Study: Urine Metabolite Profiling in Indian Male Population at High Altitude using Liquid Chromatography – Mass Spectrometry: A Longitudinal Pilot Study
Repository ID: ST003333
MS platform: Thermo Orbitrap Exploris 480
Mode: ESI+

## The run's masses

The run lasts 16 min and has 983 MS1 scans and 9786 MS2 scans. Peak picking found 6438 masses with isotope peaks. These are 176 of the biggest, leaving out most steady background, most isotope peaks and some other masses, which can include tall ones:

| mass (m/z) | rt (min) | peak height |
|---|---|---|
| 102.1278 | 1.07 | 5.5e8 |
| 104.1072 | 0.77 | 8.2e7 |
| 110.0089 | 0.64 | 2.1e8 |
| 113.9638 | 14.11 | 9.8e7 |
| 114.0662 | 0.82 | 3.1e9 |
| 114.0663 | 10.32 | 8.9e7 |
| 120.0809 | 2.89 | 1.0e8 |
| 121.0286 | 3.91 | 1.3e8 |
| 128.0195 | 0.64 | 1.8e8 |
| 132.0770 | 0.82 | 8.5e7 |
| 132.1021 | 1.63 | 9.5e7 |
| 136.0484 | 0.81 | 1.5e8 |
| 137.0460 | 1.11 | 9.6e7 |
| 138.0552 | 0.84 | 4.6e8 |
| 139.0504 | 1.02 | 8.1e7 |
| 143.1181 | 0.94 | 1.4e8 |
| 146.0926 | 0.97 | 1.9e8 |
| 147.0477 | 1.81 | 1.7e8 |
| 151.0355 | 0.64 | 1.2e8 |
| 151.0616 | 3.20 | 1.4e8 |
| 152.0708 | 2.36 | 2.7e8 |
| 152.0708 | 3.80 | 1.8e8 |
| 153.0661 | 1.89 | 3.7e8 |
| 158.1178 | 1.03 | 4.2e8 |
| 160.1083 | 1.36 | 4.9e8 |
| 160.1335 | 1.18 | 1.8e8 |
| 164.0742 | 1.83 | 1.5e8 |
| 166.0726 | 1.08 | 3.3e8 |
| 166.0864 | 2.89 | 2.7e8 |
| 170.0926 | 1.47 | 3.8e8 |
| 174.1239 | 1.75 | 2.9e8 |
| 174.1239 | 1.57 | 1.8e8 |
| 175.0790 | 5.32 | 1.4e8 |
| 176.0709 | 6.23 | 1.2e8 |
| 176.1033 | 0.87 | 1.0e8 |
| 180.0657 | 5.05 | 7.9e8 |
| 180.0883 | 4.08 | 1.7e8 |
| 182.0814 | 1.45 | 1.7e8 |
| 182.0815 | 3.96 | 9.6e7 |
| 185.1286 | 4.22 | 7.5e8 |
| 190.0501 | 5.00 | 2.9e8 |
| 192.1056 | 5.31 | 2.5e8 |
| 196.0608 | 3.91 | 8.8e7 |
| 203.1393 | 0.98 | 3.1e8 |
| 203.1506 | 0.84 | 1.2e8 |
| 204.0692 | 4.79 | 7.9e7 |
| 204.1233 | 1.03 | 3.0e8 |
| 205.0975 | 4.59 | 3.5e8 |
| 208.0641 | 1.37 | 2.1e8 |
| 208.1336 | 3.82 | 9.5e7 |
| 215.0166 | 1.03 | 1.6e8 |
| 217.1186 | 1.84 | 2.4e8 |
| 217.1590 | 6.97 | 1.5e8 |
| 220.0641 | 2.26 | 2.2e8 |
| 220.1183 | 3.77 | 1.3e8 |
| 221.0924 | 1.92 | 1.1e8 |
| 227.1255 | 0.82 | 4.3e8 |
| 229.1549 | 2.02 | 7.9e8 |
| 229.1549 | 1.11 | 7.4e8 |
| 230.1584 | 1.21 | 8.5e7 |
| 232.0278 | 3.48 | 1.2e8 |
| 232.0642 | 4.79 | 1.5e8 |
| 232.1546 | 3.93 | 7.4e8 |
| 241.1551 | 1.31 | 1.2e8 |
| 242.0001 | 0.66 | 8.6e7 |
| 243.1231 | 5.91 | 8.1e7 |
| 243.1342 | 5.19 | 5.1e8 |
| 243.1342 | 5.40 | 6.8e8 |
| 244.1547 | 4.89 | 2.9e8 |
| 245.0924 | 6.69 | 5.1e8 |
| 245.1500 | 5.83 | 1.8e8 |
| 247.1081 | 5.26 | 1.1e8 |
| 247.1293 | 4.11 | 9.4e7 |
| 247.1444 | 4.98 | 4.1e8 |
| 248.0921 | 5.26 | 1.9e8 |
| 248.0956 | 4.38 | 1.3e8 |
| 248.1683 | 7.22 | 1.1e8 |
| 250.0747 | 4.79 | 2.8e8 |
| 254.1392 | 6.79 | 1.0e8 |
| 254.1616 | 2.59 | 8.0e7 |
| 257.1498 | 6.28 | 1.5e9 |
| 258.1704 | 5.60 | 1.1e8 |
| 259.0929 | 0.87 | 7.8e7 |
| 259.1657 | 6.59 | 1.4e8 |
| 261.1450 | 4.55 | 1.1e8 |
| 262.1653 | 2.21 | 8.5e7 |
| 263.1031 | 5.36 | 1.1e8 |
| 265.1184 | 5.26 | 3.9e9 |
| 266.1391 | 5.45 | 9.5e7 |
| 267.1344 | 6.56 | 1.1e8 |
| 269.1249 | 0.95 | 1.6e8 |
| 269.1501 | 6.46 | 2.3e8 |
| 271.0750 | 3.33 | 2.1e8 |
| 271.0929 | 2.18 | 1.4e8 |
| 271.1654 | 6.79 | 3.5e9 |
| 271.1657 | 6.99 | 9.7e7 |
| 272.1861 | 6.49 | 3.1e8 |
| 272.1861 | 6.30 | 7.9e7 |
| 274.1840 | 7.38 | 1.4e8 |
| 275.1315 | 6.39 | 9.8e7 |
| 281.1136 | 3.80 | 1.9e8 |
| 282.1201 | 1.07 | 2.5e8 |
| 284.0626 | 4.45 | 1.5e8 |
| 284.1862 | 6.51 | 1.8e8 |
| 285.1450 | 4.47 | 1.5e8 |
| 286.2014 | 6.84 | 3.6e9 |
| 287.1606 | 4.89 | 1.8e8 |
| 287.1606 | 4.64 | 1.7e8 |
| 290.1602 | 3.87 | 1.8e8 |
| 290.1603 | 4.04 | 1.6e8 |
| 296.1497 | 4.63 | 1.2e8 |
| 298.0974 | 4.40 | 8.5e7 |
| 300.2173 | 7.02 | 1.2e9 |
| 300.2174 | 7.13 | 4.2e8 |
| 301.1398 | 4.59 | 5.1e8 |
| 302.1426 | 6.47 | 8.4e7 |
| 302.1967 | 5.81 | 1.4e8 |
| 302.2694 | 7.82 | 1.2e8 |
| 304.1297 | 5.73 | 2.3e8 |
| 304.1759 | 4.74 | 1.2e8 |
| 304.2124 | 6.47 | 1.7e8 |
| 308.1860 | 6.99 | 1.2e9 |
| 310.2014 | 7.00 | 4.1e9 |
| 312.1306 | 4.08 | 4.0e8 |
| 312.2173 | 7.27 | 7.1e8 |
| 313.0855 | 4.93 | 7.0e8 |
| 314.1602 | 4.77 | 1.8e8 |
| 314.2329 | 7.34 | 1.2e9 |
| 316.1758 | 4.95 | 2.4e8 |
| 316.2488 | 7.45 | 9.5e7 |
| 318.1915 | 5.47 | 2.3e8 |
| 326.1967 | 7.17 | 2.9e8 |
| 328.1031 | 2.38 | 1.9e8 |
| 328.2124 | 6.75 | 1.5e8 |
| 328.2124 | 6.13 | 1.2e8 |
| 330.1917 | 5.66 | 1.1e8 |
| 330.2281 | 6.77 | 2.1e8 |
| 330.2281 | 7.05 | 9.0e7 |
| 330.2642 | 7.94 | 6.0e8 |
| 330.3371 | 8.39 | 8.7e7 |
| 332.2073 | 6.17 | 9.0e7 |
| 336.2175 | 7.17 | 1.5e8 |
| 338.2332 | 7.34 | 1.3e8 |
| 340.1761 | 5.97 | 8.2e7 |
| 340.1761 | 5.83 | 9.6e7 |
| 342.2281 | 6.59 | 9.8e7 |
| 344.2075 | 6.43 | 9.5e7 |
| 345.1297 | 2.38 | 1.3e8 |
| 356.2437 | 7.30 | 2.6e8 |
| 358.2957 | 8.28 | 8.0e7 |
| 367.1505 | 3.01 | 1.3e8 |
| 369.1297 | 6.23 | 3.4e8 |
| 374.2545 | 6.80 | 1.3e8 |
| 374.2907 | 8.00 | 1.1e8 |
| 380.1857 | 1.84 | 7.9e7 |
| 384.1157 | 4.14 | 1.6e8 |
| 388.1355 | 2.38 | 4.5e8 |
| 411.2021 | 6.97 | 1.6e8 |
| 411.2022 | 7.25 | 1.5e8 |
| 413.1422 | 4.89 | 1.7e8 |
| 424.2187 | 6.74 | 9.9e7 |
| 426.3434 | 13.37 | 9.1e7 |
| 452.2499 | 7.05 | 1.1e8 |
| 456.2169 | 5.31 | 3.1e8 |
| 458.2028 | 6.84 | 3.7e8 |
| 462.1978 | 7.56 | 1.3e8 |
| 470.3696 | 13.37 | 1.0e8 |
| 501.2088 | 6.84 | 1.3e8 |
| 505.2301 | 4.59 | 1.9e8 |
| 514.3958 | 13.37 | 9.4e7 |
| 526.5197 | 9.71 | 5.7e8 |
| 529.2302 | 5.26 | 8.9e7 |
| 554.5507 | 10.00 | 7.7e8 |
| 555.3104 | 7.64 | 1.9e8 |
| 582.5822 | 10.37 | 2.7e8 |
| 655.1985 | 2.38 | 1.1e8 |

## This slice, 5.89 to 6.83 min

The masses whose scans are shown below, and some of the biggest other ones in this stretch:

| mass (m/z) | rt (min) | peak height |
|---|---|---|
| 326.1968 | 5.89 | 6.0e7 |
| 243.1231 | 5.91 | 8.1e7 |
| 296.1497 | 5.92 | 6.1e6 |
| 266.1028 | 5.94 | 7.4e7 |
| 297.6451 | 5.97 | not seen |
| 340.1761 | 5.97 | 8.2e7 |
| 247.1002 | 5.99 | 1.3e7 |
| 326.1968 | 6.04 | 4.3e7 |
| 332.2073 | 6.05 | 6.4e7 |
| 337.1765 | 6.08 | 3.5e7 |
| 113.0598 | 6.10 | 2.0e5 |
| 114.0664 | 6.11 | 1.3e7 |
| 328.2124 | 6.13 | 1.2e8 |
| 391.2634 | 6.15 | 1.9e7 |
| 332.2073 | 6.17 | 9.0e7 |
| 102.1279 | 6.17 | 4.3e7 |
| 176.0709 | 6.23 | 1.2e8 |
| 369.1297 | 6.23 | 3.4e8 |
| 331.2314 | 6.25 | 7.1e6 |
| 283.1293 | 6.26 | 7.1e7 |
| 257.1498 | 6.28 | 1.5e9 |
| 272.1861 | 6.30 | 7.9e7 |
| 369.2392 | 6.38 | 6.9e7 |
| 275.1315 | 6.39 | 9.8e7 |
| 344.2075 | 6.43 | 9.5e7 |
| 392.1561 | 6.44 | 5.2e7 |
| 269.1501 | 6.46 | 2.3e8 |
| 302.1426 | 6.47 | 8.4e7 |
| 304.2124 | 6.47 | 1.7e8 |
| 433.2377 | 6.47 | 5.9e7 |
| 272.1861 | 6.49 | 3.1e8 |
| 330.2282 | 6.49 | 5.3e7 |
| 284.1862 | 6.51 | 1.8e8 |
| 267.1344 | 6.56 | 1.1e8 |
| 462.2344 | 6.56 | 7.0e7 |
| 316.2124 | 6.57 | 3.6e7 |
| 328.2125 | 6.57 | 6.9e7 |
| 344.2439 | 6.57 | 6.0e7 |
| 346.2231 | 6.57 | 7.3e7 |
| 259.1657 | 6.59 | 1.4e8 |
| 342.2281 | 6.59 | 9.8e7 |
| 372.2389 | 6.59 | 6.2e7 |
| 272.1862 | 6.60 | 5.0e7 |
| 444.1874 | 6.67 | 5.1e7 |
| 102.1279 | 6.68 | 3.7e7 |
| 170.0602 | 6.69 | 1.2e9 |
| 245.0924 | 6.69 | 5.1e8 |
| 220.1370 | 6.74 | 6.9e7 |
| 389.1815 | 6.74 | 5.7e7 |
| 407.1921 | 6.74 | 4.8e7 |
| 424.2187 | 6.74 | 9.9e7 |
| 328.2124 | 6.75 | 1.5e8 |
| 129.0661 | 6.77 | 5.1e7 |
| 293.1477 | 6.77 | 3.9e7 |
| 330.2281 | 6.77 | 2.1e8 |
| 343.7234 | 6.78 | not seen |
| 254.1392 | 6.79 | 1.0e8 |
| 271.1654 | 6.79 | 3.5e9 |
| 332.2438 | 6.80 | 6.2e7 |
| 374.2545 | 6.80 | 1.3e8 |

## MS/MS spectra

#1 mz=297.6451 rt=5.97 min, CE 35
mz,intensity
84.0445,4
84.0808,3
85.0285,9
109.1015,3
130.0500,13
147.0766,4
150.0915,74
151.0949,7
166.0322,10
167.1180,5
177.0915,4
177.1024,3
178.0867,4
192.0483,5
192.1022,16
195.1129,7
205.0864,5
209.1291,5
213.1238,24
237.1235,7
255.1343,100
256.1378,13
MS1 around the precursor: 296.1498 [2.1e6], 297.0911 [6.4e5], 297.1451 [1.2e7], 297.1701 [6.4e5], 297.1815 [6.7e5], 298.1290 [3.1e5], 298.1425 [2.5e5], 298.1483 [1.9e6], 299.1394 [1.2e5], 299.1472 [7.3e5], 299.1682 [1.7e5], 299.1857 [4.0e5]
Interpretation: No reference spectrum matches. No confident formula. Fragments with one fitting formula: 85.0285 C4H5O2+.

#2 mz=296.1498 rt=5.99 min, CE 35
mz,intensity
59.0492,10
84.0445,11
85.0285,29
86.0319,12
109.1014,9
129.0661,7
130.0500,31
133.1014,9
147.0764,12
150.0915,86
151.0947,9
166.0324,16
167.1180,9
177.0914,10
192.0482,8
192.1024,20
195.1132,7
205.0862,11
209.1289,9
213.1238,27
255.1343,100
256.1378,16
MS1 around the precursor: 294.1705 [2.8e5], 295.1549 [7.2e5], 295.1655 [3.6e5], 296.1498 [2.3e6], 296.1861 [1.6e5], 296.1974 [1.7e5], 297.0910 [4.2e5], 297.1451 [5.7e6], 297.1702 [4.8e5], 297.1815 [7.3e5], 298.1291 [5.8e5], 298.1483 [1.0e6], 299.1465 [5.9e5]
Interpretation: Best ion formula, uncertain: C15H22NO5+. This spectrum alone may not be enough to confirm it.
Annotated peaks: 205.0862 C12H13O3+; 192.1024 C11H14NO2+; 177.0914 C11H13O2+; 150.0915 C9H12NO+; 133.1014 C10H13+; 130.0500 C5H8NO3+; 109.1014 C8H13+; 85.0285 C4H5O2+; 84.0445 C4H6NO+; 59.0492 C3H7O+

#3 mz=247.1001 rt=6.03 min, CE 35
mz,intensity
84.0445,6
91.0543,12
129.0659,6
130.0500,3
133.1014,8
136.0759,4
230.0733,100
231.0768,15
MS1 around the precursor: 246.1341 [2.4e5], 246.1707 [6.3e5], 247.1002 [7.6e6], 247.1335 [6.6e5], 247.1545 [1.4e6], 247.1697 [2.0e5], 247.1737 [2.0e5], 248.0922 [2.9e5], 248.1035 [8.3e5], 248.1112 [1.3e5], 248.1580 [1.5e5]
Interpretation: Tentatively Didesmethylchlorpheniramine, NCCC(c1ccc(Cl)cc1)c1ccccn1 (C14H15ClN2, [M+H]+).
Candidates for C14H15ClN2 [M+H]+, with the chance of each: Didesmethylchlorpheniramine, NCCC(c1ccc(Cl)cc1)c1ccccn1: 0.53; not listed: 0.47
Annotated peaks: 230.0733 C14H13ClN+; 133.1014 C10H13+; 91.0543 C7H7+

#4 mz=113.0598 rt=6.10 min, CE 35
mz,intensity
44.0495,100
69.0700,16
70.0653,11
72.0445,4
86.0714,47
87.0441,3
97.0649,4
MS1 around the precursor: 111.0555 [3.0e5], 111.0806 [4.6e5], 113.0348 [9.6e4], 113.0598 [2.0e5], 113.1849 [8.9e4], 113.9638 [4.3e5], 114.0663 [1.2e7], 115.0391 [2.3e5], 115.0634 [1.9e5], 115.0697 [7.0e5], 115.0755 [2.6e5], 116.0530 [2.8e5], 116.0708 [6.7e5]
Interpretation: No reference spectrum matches. No confident formula. Losses from the precursor: CO2 to 69.0700. Fragments with one fitting formula: 69.0700 C5H9+, 44.0495 C2H6N+.

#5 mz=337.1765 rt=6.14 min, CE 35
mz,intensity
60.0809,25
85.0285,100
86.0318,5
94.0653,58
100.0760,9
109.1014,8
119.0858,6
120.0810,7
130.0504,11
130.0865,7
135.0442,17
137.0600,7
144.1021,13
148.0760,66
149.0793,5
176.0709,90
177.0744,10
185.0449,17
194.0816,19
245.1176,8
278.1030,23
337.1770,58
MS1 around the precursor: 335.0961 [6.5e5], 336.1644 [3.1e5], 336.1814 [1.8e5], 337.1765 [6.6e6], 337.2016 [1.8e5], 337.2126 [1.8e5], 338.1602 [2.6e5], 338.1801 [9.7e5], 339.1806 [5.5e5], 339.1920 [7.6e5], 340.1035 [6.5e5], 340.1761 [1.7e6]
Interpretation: C17H25N2O5+; most likely C17H24N2O5 as [M+H]+. No structure assigned.
Candidates for C17H24N2O5 [M+H]+, with the chance of each: C[N+](C)(C)CC(CC(=O)[O-])OC(=O)CCC(=O)Nc1ccccc1 (in silico): 0.18; not listed: 0.82
Annotated peaks: 337.1770 precursor; 278.1030 C14H16NO5+; 245.1176 C15H17O3+; 194.0816 C10H12NO3+; 185.0449 C8H9O5+; 176.0709 C10H10NO2+; 148.0760 C9H10NO+; 144.1021 C7H14NO2+; 137.0600 C8H9O2+; 135.0442 C8H7O2+; 130.0865 C6H12NO2+; 130.0504 C5H8NO3+; 120.0810 C8H10N+; 119.0858 C9H11+; 109.1014 C8H13+; 100.0760 C5H10NO+; 94.0653 C6H8N+; 85.0285 C4H5O2+; 60.0809 C3H10N+

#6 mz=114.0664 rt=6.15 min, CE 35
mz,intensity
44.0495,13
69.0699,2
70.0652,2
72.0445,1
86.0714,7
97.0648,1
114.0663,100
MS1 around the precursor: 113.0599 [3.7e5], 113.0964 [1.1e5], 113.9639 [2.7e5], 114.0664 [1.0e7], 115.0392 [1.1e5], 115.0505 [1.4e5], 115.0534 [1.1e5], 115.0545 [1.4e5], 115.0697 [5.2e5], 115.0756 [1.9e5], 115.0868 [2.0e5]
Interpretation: [M+H]+ of C4H7N3O; a weak lead is Creatinine, CN1CC(=O)NC1=N or something close to it.
Candidates for C4H7N3O [M+H]+, with the chance of each: Creatinine, CN1CC(=O)NC1=N: 0.41; not listed: 0.59
Annotated peaks: 114.0663 precursor; 86.0714 C3H8N3+; 44.0495 C2H6N+

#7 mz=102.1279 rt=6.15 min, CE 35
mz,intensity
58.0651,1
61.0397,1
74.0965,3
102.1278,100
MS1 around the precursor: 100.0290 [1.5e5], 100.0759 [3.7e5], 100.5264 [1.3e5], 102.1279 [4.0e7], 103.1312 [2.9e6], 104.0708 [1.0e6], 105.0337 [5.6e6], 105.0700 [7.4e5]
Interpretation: C6H16N+; most likely C6H15N as [M+H]+. No structure assigned.
Candidates for C6H15N [M+H]+, with the chance of each: Triethylamine, CCN(CC)CC: 0.52; not listed: 0.48
Annotated peaks: 102.1278 precursor; 74.0965 C4H12N+; 58.0651 C3H8N+

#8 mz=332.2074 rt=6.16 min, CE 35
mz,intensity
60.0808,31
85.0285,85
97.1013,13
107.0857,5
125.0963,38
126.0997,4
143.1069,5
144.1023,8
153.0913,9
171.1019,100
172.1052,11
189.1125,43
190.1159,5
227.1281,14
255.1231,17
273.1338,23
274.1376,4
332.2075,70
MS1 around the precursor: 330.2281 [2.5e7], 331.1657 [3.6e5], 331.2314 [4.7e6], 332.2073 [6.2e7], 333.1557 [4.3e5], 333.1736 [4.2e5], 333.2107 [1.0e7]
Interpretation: Fragments are those of a acylcarnitine. Mass fits CAR 9:1;O2, C16H29NO6, as [M+H]+. Only the carbons, unsaturation and extra oxygens of the chain are known.
Annotated peaks: 332.2075 precursor; 273.1338 C13H21O6+; 255.1231 C13H19O5+; 227.1281 C12H19O4+; 189.1125 C9H17O4+; 171.1019 C9H15O3+; 153.0913 C9H13O2+; 144.1023 C7H14NO2+; 143.1069 C8H15O2+; 125.0963 C8H13O+; 107.0857 C8H11+; 97.1013 C7H13+; 85.0285 C4H5O2+; 60.0808 C3H10N+

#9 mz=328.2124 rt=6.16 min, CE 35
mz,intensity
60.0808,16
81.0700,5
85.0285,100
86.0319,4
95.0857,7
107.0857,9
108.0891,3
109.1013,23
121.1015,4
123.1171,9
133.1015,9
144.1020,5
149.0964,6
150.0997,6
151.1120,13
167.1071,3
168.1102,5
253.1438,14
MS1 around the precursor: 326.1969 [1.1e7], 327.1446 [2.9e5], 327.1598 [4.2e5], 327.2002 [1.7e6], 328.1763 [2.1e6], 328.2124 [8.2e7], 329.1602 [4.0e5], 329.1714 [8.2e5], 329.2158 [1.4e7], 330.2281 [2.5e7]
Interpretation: acylcarnitine; CAR 10:2;O; C17H29NO5; [M+H]+.
Annotated peaks: 253.1438 C14H21O4+; 151.1120 C10H15O+; 149.0964 C10H13O+; 144.1020 C7H14NO2+; 133.1015 C10H13+; 123.1171 C9H15+; 121.1015 C9H13+; 109.1013 C8H13+; 107.0857 C8H11+; 95.0857 C7H11+; 85.0285 C4H5O2+; 81.0700 C6H9+; 60.0808 C3H10N+

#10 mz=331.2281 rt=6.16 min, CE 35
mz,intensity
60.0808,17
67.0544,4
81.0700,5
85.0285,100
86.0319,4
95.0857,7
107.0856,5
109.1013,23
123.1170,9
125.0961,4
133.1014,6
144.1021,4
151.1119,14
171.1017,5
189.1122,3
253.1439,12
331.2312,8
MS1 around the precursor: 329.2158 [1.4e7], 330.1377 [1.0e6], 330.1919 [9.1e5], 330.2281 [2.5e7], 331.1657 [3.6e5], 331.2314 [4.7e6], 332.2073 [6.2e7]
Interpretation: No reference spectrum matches. No confident formula. Fragments with one fitting formula: 171.1017 C9H15O3+, 151.1119 C10H15O+, 133.1014 C10H13+, 123.1170 C9H15+, 109.1013 C8H13+, 95.0857 C7H11+, 85.0285 C4H5O2+, 60.0808 C3H10N+. Commonly read as 85.0285 (the acylcarnitine marker), though other structures fit.

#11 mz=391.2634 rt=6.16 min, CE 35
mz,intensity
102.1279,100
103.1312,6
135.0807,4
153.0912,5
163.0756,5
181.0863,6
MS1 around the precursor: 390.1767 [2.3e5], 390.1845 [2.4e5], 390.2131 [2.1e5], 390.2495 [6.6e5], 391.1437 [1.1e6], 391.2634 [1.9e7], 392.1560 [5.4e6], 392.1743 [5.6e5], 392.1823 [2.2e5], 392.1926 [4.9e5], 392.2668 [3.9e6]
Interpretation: Level 4: C19H38N2O4S | [M+H]+.
Annotated peaks: 181.0863 C10H13O3+; 163.0756 C10H11O2+; 153.0912 C9H13O2+; 135.0807 C9H11O+; 102.1279 C6H16N+

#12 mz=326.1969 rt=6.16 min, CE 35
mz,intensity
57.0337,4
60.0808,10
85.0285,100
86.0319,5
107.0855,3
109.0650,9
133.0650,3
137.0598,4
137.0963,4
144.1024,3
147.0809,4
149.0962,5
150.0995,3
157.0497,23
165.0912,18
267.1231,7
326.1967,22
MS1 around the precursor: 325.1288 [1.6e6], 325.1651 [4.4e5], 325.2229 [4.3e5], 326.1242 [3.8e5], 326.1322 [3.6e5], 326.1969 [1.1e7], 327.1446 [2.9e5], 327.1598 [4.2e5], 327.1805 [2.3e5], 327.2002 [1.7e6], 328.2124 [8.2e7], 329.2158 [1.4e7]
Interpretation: [M+H]+ of CAR 10:3;O, C17H27NO5 (rule-based lipid annotation). The places of the oxygens and of any double bond are not determined.
Annotated peaks: 326.1967 precursor; 267.1231 C14H19O5+; 165.0912 C10H13O2+; 157.0497 C7H9O4+; 149.0962 C10H13O+; 147.0809 C10H11O+; 137.0963 C9H13O+; 109.0650 C7H9O+; 85.0285 C4H5O2+; 60.0808 C3H10N+

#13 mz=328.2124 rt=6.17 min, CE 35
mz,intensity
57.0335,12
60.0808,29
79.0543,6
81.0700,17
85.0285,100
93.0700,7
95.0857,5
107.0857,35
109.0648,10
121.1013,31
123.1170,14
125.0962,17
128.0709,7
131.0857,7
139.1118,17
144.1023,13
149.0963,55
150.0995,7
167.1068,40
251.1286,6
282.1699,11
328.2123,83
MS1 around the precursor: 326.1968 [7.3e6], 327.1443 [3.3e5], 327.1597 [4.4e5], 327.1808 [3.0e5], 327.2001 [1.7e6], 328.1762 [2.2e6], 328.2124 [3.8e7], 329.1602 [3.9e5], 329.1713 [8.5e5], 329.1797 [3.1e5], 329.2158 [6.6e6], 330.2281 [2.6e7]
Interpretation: CAR 10:2;O, C17H29NO5, [M+H]+; acylcarnitine by its class-specific fragments. The places of the oxygens and of any double bond are not determined.
Annotated peaks: 328.2123 precursor; 282.1699 C15H24NO4+; 251.1286 C14H19O4+; 167.1068 C10H15O2+; 149.0963 C10H13O+; 144.1023 C7H14NO2+; 139.1118 C9H15O+; 131.0857 C10H11+; 128.0709 C6H10NO2+; 125.0962 C8H13O+; 123.1170 C9H15+; 121.1013 C9H13+; 109.0648 C7H9O+; 107.0857 C8H11+; 95.0857 C7H11+; 93.0700 C7H9+; 85.0285 C4H5O2+; 81.0700 C6H9+; 79.0543 C6H7+; 60.0808 C3H10N+; 57.0335 C3H5O+

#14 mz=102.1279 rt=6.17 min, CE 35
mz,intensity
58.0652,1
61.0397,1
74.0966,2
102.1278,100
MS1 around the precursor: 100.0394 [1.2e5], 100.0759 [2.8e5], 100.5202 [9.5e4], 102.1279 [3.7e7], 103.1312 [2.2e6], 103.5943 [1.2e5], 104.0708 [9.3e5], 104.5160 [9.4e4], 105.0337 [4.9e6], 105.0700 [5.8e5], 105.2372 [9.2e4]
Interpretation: C6H16N+; most likely C6H15N as [M+H]+. No structure assigned. Class: Organonitrogen compounds.
Candidates for C6H15N [M+H]+, with the chance of each: Triethylamine, CCN(CC)CC: 0.53; not listed: 0.47
Annotated peaks: 102.1278 precursor; 74.0966 C4H12N+; 58.0652 C3H8N+

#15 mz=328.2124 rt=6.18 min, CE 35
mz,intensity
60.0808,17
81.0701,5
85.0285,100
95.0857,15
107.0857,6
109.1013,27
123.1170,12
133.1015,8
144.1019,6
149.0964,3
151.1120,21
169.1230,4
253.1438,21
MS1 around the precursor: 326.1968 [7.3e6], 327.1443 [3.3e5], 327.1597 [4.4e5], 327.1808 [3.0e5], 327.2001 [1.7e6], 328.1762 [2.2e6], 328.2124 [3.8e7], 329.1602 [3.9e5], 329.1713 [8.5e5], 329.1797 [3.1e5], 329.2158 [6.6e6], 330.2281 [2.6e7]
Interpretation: acylcarnitine; CAR 10:2;O; C17H29NO5; [M+H]+. Only the carbons, unsaturation and extra oxygens of the chain are known.
Annotated peaks: 253.1438 C14H21O4+; 151.1120 C10H15O+; 144.1019 C7H14NO2+; 133.1015 C10H13+; 123.1170 C9H15+; 109.1013 C8H13+; 107.0857 C8H11+; 95.0857 C7H11+; 85.0285 C4H5O2+; 81.0701 C6H9+; 60.0808 C3H10N+

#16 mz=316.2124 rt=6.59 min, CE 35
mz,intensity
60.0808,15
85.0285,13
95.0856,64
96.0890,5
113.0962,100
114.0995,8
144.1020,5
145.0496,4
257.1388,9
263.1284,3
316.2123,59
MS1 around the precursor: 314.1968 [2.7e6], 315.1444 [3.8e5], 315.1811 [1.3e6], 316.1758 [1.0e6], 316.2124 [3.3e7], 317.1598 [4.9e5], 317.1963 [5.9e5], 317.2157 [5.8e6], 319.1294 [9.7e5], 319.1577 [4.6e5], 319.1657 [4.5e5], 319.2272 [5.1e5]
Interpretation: C16H30NO5+; most likely C16H29NO5 as [M+H]+. No structure assigned.
Annotated peaks: 316.2123 precursor; 257.1388 C13H21O5+; 145.0496 C6H9O4+; 144.1020 C7H14NO2+; 113.0962 C7H13O+; 95.0856 C7H11+; 85.0285 C4H5O2+; 60.0808 C3H10N+

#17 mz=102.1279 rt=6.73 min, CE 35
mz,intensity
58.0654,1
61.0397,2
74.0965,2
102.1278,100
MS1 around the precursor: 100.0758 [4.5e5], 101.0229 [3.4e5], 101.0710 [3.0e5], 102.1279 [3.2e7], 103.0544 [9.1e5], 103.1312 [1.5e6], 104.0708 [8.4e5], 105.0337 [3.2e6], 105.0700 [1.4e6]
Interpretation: C6H16N+; most likely C6H15N as [M+H]+. No structure assigned.
Candidates for C6H15N [M+H]+, with the chance of each: Triethylamine, CCN(CC)CC: 0.41; hexylamine, CCCCCCN: 0.12; not listed: 0.47
Annotated peaks: 102.1278 precursor; 74.0965 C4H12N+; 58.0654 C3H8N+

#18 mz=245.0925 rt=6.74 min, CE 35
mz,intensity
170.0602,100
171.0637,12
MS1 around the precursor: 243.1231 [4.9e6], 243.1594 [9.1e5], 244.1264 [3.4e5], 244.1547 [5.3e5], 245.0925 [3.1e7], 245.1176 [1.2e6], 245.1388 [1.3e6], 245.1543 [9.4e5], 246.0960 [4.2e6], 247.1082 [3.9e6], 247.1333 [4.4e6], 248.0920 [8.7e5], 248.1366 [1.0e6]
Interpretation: Best ion formula, uncertain: C13H13N2O3+.
Candidates for C13H12N2O3 [M+H]+, with the chance of each: Indolyl-3-acryloylglycine, O=C(O)CNC(=O)C=Cc1c[nH]c2ccccc12: 0.11; not listed: 0.89
Annotated peaks: 170.0602 C11H8NO+

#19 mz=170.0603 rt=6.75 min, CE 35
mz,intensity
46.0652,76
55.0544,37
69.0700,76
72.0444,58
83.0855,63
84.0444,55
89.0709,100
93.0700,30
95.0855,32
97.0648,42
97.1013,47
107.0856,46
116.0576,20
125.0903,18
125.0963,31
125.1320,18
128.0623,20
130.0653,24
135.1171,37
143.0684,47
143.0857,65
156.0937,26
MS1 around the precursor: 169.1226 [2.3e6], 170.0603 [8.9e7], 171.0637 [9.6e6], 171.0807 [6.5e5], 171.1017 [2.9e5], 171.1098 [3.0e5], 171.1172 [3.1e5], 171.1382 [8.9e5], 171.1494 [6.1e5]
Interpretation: Ion formula C11H8NO+; adduct and structure open. This scan alone may not settle the call. Much of the strong signal is not assigned to this ion.

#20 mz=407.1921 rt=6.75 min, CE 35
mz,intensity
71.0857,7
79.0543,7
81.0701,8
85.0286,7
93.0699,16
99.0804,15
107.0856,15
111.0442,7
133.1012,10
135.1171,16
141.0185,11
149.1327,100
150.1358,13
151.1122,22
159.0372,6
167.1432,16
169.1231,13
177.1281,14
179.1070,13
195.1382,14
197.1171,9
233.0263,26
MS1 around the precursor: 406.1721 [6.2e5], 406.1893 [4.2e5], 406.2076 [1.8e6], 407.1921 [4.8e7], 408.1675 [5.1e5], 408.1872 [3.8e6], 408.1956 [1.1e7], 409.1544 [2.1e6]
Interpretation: C18H31O10+; most likely C18H30O10 as [M+H]+. No structure assigned.
Annotated peaks: 197.1171 C11H17O3+; 195.1382 C12H19O2+; 179.1070 C11H15O2+; 177.1281 C12H17O+; 169.1231 C10H17O2+; 167.1432 C11H19O+; 151.1122 C10H15O+; 149.1327 C11H17+; 141.0185 C6H5O4+; 135.1171 C10H15+; 133.1012 C10H13+; 111.0442 C6H7O2+; 107.0856 C8H11+; 99.0804 C6H11O+; 93.0699 C7H9+; 85.0286 C4H5O2+; 81.0701 C6H9+; 79.0543 C6H7+; 71.0857 C5H11+

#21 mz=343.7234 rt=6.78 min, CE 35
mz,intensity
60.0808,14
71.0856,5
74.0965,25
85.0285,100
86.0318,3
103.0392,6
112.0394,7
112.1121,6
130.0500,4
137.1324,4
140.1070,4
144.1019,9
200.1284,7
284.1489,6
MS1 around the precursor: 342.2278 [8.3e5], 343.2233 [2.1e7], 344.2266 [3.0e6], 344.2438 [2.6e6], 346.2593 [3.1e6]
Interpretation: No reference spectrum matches. No confident formula. Fragments with one fitting formula: 112.1121 C7H14N+, 112.0394 C5H6NO2+, 103.0392 C4H7O3+, 85.0285 C4H5O2+, 74.0965 C4H12N+, 71.0856 C5H11+, 60.0808 C3H10N+. Commonly read as 85.0285 (the acylcarnitine marker), though other structures fit.

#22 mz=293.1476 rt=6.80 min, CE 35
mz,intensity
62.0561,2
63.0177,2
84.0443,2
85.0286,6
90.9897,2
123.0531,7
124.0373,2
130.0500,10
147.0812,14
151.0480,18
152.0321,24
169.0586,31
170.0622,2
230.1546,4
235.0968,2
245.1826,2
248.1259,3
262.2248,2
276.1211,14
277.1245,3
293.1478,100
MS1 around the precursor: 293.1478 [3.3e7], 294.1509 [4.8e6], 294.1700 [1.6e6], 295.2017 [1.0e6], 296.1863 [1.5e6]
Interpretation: Tentatively the lipid FA 8:1 amide of glutamine (C13H22N2O4, [M+Na]+).
Annotated peaks: 293.1478 precursor; 276.1211 C13H19NNaO4+; 248.1259 C12H19NNaO3+; 169.0586 C5H10N2NaO3+; 152.0321 C5H7NNaO3+; 151.0480 C5H8N2NaO2+; 147.0812 C10H11O+; 130.0500 C5H8NO3+; 124.0373 C4H7NNaO2+; 123.0531 C4H8N2NaO+; 90.9897 C2N2NaO+; 85.0286 C4H5O2+; 84.0443 C4H6NO+

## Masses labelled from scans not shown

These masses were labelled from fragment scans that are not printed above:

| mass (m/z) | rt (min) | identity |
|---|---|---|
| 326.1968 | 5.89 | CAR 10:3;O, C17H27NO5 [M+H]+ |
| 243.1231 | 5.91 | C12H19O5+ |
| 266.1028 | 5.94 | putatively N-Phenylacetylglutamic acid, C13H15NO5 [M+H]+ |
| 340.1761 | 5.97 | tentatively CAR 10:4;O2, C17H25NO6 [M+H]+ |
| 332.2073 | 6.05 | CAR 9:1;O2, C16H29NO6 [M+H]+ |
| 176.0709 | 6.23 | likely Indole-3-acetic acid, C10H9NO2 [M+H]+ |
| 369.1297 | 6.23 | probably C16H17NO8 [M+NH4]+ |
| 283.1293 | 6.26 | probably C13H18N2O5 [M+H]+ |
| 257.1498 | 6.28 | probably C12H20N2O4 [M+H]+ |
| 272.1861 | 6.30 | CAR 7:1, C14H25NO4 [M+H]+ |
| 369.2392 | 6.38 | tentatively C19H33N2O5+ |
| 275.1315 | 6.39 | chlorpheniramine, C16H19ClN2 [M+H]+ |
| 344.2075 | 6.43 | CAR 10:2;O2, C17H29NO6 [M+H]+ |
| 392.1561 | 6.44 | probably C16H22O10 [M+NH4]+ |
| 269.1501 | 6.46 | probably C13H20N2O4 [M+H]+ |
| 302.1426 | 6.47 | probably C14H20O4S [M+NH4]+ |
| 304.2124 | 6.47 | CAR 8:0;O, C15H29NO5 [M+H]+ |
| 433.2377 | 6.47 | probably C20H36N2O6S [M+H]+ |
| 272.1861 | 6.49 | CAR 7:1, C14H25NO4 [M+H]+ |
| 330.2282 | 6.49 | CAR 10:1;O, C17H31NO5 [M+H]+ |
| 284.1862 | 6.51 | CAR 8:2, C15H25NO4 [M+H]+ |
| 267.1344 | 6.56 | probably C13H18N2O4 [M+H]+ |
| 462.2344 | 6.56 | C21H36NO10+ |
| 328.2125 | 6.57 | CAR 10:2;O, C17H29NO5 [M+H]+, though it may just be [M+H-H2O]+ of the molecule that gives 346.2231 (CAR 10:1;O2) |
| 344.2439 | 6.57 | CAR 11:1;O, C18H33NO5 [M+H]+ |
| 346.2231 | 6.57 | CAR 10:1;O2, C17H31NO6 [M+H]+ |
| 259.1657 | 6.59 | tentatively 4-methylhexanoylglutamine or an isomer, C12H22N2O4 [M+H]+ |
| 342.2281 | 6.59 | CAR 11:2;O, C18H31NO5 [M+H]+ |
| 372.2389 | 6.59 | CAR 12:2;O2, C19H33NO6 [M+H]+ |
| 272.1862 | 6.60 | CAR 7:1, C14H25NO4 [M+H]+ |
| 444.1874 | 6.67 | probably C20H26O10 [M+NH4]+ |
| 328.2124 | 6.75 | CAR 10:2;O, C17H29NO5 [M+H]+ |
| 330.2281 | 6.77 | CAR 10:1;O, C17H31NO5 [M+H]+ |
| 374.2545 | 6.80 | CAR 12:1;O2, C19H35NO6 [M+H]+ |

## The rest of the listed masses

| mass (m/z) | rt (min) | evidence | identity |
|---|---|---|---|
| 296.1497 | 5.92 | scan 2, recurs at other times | tentatively C15H22NO5+ (perhaps background, or a peak's tail) |
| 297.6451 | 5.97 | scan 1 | unknown |
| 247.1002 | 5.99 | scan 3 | tentatively Didesmethylchlorpheniramine, C14H15ClN2 [M+H]+ |
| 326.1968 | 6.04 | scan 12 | CAR 10:3;O, C17H27NO5 [M+H]+ |
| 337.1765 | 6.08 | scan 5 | probably C17H24N2O5 [M+H]+ |
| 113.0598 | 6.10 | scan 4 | unknown |
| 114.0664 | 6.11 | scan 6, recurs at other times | tentatively Creatinine or an isomer, C4H7N3O [M+H]+ (perhaps background, or a peak's tail) |
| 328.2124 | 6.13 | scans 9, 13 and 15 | CAR 10:2;O, C17H29NO5 [M+H]+ |
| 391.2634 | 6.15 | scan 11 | probably C19H38N2O4S [M+H]+ |
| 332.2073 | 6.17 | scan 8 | CAR 9:1;O2, C16H29NO6 [M+H]+ |
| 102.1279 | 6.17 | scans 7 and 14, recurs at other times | probably C6H15N [M+H]+ (perhaps background, or a peak's tail) |
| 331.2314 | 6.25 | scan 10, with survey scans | probably an isotope peak of 330.2281 |
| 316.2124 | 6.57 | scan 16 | probably C16H29NO5 [M+H]+ |
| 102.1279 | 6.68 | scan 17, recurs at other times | probably C6H15N [M+H]+ (perhaps background, or a peak's tail) |
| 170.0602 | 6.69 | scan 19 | probably C11H8NO+ (the spectrum may be mixed) |
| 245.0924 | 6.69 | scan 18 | tentatively C13H13N2O3+ |
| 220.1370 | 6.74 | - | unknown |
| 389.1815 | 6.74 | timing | probably [M+H-H2O]+ of the molecule that gives 407.1921 (C18H30O10) |
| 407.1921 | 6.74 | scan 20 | probably C18H30O10 [M+H]+ |
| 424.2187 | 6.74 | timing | probably [M+NH4]+ of the molecule that gives 407.1921 (C18H30O10) |
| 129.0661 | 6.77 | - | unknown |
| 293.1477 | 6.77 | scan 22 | tentatively FA 8:1 amide of glutamine, C13H22N2O4 [M+Na]+ |
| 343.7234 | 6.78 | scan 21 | unknown |
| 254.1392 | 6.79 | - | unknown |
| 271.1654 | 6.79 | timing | probably [M+H]+ of the molecule that gives 293.1477 (tentatively FA 8:1 amide of glutamine) |
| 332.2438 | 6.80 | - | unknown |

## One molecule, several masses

- At 6.74 min, 3 masses probably come from one molecule, C18H30O10: 407.1921 [M+H]+, 424.2187 [M+NH4]+ and 389.1815 [M+H-H2O]+.
- At 6.77 min, 2 masses probably come from one molecule, tentatively FA 8:1 amide of glutamine (C13H22N2O4): 293.1477 [M+Na]+ and 271.1654 [M+H]+.